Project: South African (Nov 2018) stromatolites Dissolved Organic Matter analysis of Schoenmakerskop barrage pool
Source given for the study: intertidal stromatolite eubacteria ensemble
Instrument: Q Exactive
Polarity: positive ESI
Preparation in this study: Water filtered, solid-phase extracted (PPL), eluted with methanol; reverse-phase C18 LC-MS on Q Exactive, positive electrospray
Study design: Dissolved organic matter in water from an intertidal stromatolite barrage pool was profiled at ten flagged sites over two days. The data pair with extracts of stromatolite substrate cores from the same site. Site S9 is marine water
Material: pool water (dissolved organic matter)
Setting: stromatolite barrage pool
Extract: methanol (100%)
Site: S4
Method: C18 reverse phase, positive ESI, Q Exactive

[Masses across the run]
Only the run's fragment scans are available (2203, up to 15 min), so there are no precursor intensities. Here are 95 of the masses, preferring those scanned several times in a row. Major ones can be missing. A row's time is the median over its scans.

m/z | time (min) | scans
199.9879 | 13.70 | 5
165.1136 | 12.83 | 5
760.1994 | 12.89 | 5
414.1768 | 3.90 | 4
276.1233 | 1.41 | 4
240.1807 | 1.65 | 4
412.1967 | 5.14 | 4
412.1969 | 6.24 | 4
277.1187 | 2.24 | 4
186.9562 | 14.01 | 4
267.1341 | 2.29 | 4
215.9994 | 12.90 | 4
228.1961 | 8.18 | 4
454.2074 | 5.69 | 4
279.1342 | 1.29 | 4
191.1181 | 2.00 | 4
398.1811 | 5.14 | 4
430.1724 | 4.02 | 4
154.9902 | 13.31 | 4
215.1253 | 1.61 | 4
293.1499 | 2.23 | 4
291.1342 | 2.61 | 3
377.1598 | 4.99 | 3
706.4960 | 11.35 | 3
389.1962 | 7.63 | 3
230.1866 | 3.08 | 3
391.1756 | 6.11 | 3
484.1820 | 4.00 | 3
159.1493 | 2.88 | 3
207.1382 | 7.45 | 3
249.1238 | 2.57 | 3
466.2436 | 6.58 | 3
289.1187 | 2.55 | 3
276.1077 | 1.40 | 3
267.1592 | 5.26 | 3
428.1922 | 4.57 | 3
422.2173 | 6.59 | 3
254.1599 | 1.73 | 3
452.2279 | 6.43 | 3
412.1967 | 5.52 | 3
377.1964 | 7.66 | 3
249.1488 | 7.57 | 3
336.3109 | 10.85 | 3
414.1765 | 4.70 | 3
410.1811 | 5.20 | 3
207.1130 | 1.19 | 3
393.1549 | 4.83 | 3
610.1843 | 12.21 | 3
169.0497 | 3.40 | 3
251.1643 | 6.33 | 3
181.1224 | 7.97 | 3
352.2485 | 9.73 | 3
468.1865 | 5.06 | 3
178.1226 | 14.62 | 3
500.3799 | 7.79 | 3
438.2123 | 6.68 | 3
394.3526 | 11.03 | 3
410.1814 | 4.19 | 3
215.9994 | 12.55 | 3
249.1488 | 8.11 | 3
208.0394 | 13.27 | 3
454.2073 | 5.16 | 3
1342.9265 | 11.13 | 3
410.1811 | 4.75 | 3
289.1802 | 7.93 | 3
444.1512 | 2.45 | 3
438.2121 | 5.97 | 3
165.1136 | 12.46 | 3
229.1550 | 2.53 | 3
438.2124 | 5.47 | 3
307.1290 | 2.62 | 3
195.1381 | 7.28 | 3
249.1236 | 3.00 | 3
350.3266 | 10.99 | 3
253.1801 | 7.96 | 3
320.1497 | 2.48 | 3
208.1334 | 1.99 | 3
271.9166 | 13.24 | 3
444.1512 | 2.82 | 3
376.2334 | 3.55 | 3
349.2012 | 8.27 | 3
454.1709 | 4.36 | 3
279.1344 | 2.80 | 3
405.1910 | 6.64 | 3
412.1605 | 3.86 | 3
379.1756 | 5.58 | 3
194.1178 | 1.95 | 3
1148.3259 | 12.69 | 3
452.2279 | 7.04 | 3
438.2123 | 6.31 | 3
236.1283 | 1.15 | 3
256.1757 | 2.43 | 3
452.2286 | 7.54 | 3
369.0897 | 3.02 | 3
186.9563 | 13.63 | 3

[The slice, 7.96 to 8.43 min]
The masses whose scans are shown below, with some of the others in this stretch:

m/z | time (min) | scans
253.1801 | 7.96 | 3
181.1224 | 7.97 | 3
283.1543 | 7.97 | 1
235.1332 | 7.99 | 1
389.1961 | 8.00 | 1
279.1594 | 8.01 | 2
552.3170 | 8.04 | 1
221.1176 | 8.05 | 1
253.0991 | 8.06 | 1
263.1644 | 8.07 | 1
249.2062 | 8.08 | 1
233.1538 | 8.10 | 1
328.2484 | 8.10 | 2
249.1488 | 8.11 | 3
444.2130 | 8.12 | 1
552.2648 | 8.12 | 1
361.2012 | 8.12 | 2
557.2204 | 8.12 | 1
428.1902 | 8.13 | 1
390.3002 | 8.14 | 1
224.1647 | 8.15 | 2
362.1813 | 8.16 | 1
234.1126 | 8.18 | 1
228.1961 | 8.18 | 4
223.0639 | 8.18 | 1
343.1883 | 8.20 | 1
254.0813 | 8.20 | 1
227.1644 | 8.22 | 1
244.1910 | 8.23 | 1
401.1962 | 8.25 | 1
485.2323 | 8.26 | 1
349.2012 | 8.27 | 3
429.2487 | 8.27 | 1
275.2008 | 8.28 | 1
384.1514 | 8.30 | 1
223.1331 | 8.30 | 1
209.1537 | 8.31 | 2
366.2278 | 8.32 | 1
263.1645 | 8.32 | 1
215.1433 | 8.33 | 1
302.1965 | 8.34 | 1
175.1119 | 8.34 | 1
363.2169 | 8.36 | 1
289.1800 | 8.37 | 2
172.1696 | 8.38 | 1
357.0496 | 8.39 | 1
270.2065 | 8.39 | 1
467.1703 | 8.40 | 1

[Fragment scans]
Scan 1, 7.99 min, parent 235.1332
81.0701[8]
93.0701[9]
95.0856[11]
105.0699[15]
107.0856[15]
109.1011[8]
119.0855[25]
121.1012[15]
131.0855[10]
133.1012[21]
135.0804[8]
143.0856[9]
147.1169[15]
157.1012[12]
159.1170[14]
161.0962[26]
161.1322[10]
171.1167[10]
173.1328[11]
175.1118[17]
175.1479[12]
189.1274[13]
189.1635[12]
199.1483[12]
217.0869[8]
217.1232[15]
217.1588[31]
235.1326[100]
Ion formula C14H19O3+; adduct and structure open. (p = 1.00)

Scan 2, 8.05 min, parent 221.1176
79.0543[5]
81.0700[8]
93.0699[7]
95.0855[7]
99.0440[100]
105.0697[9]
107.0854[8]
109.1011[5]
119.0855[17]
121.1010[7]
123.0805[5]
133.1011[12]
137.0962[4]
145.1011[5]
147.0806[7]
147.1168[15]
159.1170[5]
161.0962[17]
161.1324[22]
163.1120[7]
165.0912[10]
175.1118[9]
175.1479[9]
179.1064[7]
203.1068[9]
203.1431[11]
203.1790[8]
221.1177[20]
Ion formula C13H17O3+; adduct and structure open. This scan alone may not settle the call. (p = 0.97)

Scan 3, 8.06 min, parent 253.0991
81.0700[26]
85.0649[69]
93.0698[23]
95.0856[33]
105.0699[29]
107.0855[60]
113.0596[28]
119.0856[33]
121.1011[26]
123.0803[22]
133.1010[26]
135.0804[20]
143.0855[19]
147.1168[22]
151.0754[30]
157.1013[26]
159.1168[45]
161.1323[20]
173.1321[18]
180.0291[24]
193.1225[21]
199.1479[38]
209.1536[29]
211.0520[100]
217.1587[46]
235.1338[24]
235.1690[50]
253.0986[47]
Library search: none. Ranked ion formulas (unconfirmed): C14H18ClO2+ 0.24. Losses from the precursor: C3H6 to 211.0520, HPO3 to 173.1321. Fragments with one fitting formula: 159.1168 C12H15+, 119.0856 C9H11+, 107.0855 C8H11+, 95.0856 C7H11+, 85.0649 C5H9O+.

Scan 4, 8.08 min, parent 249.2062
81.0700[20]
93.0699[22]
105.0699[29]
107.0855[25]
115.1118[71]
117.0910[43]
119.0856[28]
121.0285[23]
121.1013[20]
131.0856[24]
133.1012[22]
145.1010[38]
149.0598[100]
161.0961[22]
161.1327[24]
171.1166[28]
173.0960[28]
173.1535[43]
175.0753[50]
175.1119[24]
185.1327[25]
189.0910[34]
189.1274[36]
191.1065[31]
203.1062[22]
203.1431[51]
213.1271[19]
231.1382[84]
Fragments: 173.1535 C10H21O2+, 119.0856 C9H11+, 117.0910 C6H13O2+, 115.1118 C7H15O+, 107.0855 C8H11+, 105.0699 C8H9+. C13H29O4+; most likely C13H28O4 as [M+H]+. No structure assigned.

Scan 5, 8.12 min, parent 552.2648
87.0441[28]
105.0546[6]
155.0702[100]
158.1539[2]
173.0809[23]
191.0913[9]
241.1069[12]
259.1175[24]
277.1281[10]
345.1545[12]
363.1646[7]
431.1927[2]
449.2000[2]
Fragment formulas: 345.1545 C16H25O8+, 259.1175 C12H19O6+, 241.1069 C12H17O5+, 173.0809 C8H13O4+, 155.0702 C8H11O3+, 87.0441 C4H7O2+. Likely CC(O)CC(=O)OC(C)CC(=O)OC(C)CC(=O)OC(C)CC(=O)OC(C)CC(=O)OC(C)CC(=O)O (C24H38O13, [M+NH4]+). (p = 0.76).
Structure candidates for C24H38O13 [M+NH4]+, most likely first:
- CC(O)CC(=O)OC(C)CC(=O)OC(C)CC(=O)OC(C)CC(=O)OC(C)CC(=O)OC(C)CC(=O)O (76%)
- other (24%)

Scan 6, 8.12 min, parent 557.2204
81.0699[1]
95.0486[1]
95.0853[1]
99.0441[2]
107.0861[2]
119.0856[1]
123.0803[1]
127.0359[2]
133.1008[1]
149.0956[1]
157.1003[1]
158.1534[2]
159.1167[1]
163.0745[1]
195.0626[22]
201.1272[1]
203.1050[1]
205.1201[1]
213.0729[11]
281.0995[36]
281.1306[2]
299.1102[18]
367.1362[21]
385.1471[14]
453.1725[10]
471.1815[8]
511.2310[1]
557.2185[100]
Comes out with scan 5, and together they fit one molecule, C24H38O13, as [M+NH4]+ there and [M+Na]+ here. Likely CC(O)CC(=O)OC(C)CC(=O)OC(C)CC(=O)OC(C)CC(=O)OC(C)CC(=O)OC(C)CC(=O)O (C24H38O13, [M+Na]+). (p = 0.78). Class: Carboxylic acids and derivatives.
Structure candidates for C24H38O13 [M+Na]+, most likely first:
- CC(O)CC(=O)OC(C)CC(=O)OC(C)CC(=O)OC(C)CC(=O)OC(C)CC(=O)OC(C)CC(=O)O (78%)
- other (22%)

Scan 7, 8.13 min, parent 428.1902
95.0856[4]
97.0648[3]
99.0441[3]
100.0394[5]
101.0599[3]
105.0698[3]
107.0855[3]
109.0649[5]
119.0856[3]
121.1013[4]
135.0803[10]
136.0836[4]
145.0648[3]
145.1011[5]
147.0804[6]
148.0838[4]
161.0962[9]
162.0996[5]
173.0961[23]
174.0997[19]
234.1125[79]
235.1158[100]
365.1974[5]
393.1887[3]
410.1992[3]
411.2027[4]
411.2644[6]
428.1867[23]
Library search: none. No confident formula. Fragments with one fitting formula: 145.1011 C11H13+, 135.0803 C9H11O+, 100.0394 C4H6NO2+.

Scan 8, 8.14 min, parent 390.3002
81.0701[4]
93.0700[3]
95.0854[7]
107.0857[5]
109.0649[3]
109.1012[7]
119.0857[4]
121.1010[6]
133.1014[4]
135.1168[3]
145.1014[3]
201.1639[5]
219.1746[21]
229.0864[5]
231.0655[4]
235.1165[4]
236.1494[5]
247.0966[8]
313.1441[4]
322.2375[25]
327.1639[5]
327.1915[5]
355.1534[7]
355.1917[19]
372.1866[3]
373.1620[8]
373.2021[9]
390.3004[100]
Fragment formulas: 322.2375 C19H32NO3+, 219.1746 C15H23O+, 95.0854 C7H11+. Ion formula probably C24H40NO3+. (p = 0.79)

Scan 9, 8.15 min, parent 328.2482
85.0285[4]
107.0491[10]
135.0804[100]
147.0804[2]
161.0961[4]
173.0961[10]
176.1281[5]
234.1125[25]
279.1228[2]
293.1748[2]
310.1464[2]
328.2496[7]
Ion formula C18H34NO4+; adduct and structure open. This scan alone may not settle the call. (p = 0.90)

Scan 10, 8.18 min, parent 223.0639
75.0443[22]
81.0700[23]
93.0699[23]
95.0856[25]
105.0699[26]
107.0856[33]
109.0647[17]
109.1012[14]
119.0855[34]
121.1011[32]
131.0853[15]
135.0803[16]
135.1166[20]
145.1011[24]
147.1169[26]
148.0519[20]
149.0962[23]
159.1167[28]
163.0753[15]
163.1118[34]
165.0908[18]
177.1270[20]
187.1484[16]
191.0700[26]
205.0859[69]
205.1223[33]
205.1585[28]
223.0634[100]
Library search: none. No confident formula. Fragments with one fitting formula: 119.0855 C9H11+, 107.0856 C8H11+, 105.0699 C8H9+, 95.0856 C7H11+, 81.0700 C6H9+.

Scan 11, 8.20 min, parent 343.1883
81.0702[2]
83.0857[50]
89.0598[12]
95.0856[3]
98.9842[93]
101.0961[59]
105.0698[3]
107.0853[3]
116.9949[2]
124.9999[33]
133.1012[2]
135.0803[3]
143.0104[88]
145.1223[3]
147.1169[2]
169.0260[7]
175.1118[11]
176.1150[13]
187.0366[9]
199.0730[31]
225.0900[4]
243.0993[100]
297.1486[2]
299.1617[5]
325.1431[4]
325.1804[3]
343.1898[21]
Assigned ions: 243.0993 C8H20O6P+, 143.0104 C2H8O5P+, 124.9999 C2H6O4P+, 101.0961 C6H13O+, 98.9842 H4O4P+, 83.0857 C6H11+. Tentatively bis(2-butoxyethyl) 2-hydroxyethyl phosphate, CCCCOCCOP(=O)(OCCO)OCCOCCCC (C14H31O7P, [M+H]+). (p = 0.63). Class: Organic phosphoric acids and derivatives.
Structure candidates for C14H31O7P [M+H]+, most likely first:
- bis(2-butoxyethyl) 2-hydroxyethyl phosphate, CCCCOCCOP(=O)(OCCO)OCCOCCCC (63%)
- CCCCOCCOCCOP(=O)(O)OCCOCCCC (in silico) (5%)
- other (32%)

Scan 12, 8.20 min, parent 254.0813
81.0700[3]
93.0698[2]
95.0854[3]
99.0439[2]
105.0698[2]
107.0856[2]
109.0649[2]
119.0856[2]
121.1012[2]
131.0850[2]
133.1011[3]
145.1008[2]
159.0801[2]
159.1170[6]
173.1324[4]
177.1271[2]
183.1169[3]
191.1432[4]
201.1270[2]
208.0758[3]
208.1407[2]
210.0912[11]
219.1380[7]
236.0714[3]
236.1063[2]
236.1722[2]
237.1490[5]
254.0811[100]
Ion formula probably C15H12NO3+.

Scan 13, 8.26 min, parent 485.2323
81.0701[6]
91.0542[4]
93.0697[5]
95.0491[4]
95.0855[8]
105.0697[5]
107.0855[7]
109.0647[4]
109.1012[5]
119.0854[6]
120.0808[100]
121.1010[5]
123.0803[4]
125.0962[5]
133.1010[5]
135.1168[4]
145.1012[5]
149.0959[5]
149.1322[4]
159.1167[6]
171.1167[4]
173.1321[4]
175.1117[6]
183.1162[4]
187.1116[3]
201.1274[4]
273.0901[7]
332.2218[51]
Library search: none. Ranked ion formulas (unconfirmed): C23H37N2O7S+ 0.69. Under C23H37N2O7S+: fragments: 332.2218 C20H30NO3+, 273.0901 C11H17N2O4S+, 120.0808 C8H10N+, 119.0854 C9H11+, 107.0855 C8H11+, 95.0855 C7H11+.

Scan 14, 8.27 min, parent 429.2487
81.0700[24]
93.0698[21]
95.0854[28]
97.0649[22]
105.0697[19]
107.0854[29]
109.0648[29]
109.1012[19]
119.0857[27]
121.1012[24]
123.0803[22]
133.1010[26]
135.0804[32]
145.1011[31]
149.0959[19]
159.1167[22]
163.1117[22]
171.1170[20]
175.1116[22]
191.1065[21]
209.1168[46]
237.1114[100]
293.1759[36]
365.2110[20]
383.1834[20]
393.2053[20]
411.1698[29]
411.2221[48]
Fragment formulas: 237.1114 C13H17O4+, 209.1168 C12H17O3+, 145.1011 C11H13+, 135.0804 C9H11O+. Ion formula probably C22H37O8+. (p = 0.73)

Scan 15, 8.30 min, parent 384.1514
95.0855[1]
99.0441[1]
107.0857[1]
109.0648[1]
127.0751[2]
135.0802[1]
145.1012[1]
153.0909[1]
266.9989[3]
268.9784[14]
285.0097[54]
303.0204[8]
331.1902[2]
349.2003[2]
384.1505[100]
Reads as siloxane background ion. (p = 0.95)

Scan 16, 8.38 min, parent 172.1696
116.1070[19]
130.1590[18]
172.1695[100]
C10H22NO+; most likely C10H21NO as [M+H]+. No structure assigned. (p = 0.99). Class: Carboxylic acids and derivatives.
Structure candidates for C10H21NO [M+H]+, most likely first:
- N,N-Dibutylacetamide, CCCCN(CCCC)C(C)=O (39%)
- other (61%)

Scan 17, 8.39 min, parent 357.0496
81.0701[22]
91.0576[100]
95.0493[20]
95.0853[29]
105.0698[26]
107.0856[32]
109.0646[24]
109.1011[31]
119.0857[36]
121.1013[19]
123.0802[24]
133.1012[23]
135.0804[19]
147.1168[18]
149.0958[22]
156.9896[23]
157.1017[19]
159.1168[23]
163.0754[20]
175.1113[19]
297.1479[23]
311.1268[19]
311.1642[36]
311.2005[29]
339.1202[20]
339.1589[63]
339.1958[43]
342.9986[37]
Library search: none. No confident formula. Fragments with one fitting formula: 119.0857 C9H11+, 109.1011 C8H13+, 107.0856 C8H11+, 105.0698 C8H9+, 95.0853 C7H11+.

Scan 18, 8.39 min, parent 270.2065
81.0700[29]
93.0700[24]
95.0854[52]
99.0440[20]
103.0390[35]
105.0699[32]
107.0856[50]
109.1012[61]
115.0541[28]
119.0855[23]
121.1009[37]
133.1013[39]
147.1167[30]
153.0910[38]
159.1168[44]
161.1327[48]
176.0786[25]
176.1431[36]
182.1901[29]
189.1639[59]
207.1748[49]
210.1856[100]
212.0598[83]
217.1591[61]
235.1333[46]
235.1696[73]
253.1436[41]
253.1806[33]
Fragment formulas: 235.1696 C15H23O2+, 217.1591 C15H21O+, 210.1856 C13H24NO+, 189.1639 C14H21+, 109.1012 C8H13+, 95.0854 C7H11+. C15H28NO3+; most likely C15H27NO3 as [M+H]+. No structure assigned. (p = 0.82)

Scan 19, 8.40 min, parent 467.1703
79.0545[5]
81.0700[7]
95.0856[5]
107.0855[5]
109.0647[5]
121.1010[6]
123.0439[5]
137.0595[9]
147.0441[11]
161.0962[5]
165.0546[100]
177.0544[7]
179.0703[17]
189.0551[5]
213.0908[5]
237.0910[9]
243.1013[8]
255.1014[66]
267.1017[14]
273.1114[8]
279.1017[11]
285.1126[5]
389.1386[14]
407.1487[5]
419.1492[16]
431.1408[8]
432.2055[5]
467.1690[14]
C26H27O8+; most likely C26H26O8 as [M+H]+. No structure assigned. (p = 0.75)

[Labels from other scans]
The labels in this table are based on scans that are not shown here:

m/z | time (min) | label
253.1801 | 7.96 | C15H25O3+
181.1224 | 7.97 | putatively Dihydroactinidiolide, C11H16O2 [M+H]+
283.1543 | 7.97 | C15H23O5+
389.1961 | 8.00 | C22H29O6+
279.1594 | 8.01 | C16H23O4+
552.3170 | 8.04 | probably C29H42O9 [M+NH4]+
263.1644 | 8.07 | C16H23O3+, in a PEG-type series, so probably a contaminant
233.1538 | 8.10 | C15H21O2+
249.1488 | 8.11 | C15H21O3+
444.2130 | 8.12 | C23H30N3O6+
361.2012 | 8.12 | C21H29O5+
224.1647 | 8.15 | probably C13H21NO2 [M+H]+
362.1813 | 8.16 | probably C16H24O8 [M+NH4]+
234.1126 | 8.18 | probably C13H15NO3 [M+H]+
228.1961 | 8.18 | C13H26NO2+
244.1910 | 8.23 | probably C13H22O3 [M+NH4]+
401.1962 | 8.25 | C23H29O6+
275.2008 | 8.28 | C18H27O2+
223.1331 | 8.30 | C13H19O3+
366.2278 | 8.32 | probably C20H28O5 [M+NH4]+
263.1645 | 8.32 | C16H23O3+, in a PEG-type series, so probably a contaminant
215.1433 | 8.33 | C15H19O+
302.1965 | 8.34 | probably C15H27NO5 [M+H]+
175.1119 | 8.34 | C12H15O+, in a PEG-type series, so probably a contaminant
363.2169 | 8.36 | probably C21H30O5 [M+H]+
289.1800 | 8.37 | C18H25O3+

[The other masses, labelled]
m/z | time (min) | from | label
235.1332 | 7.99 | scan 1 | C14H19O3+
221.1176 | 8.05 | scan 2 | probably C13H17O3+
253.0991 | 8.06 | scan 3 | unlabelled
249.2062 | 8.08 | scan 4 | probably C13H28O4 [M+H]+
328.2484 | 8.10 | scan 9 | probably C18H34NO4+
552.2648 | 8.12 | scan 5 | likely CC(O)CC(=O)OC(C)CC(=O)OC(C)CC(=O)OC(C)CC(=O)OC(C)CC(=O)OC(C)CC(=O)O, C24H38O13 [M+NH4]+, usually a lab contaminant
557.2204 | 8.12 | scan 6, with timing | probably [M+Na]+ of the molecule that gives 552.2648 (C24H38O13), usually a lab contaminant
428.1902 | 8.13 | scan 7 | unlabelled
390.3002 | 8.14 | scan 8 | tentatively C24H40NO3+
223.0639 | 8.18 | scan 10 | unlabelled
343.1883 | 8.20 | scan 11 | tentatively bis(2-butoxyethyl) 2-hydroxyethyl phosphate, C14H31O7P [M+H]+, usually a lab contaminant
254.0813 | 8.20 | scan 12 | tentatively C15H12NO3+
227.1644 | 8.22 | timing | probably [M+H]+ of the molecule that gives 244.1910 (C13H22O3)
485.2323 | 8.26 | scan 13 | unlabelled
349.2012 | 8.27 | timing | probably [M+H]+ of the molecule that gives 366.2278 (C20H28O5)
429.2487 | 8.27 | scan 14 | tentatively C22H37O8+
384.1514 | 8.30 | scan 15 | probably a siloxane background ion
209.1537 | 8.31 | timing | probably [M+H-H2O]+ of the molecule that gives 244.1910 (C13H22O3)
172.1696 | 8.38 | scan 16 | probably C10H21NO [M+H]+
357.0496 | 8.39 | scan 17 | unlabelled
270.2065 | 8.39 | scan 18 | probably C15H27NO3 [M+H]+
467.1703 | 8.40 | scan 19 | probably C26H26O8 [M+H]+

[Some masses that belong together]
- At 8.12 min, 2 masses probably come from one molecule, likely CC(O)CC(=O)OC(C)CC(=O)OC(C)CC(=O)OC(C)CC(=O)OC(C)CC(=O)OC(C)CC(=O)O (C24H38O13), usually a lab contaminant: 552.2648 [M+NH4]+ and 557.2204 [M+Na]+.
- At 8.23 min, 3 masses probably come from one molecule, C13H22O3: 244.1910 [M+NH4]+, 227.1644 [M+H]+ and 209.1537 [M+H-H2O]+.
- At 8.32 min, 2 masses probably come from one molecule, C20H28O5: 366.2278 [M+NH4]+ and 349.2012 [M+H]+.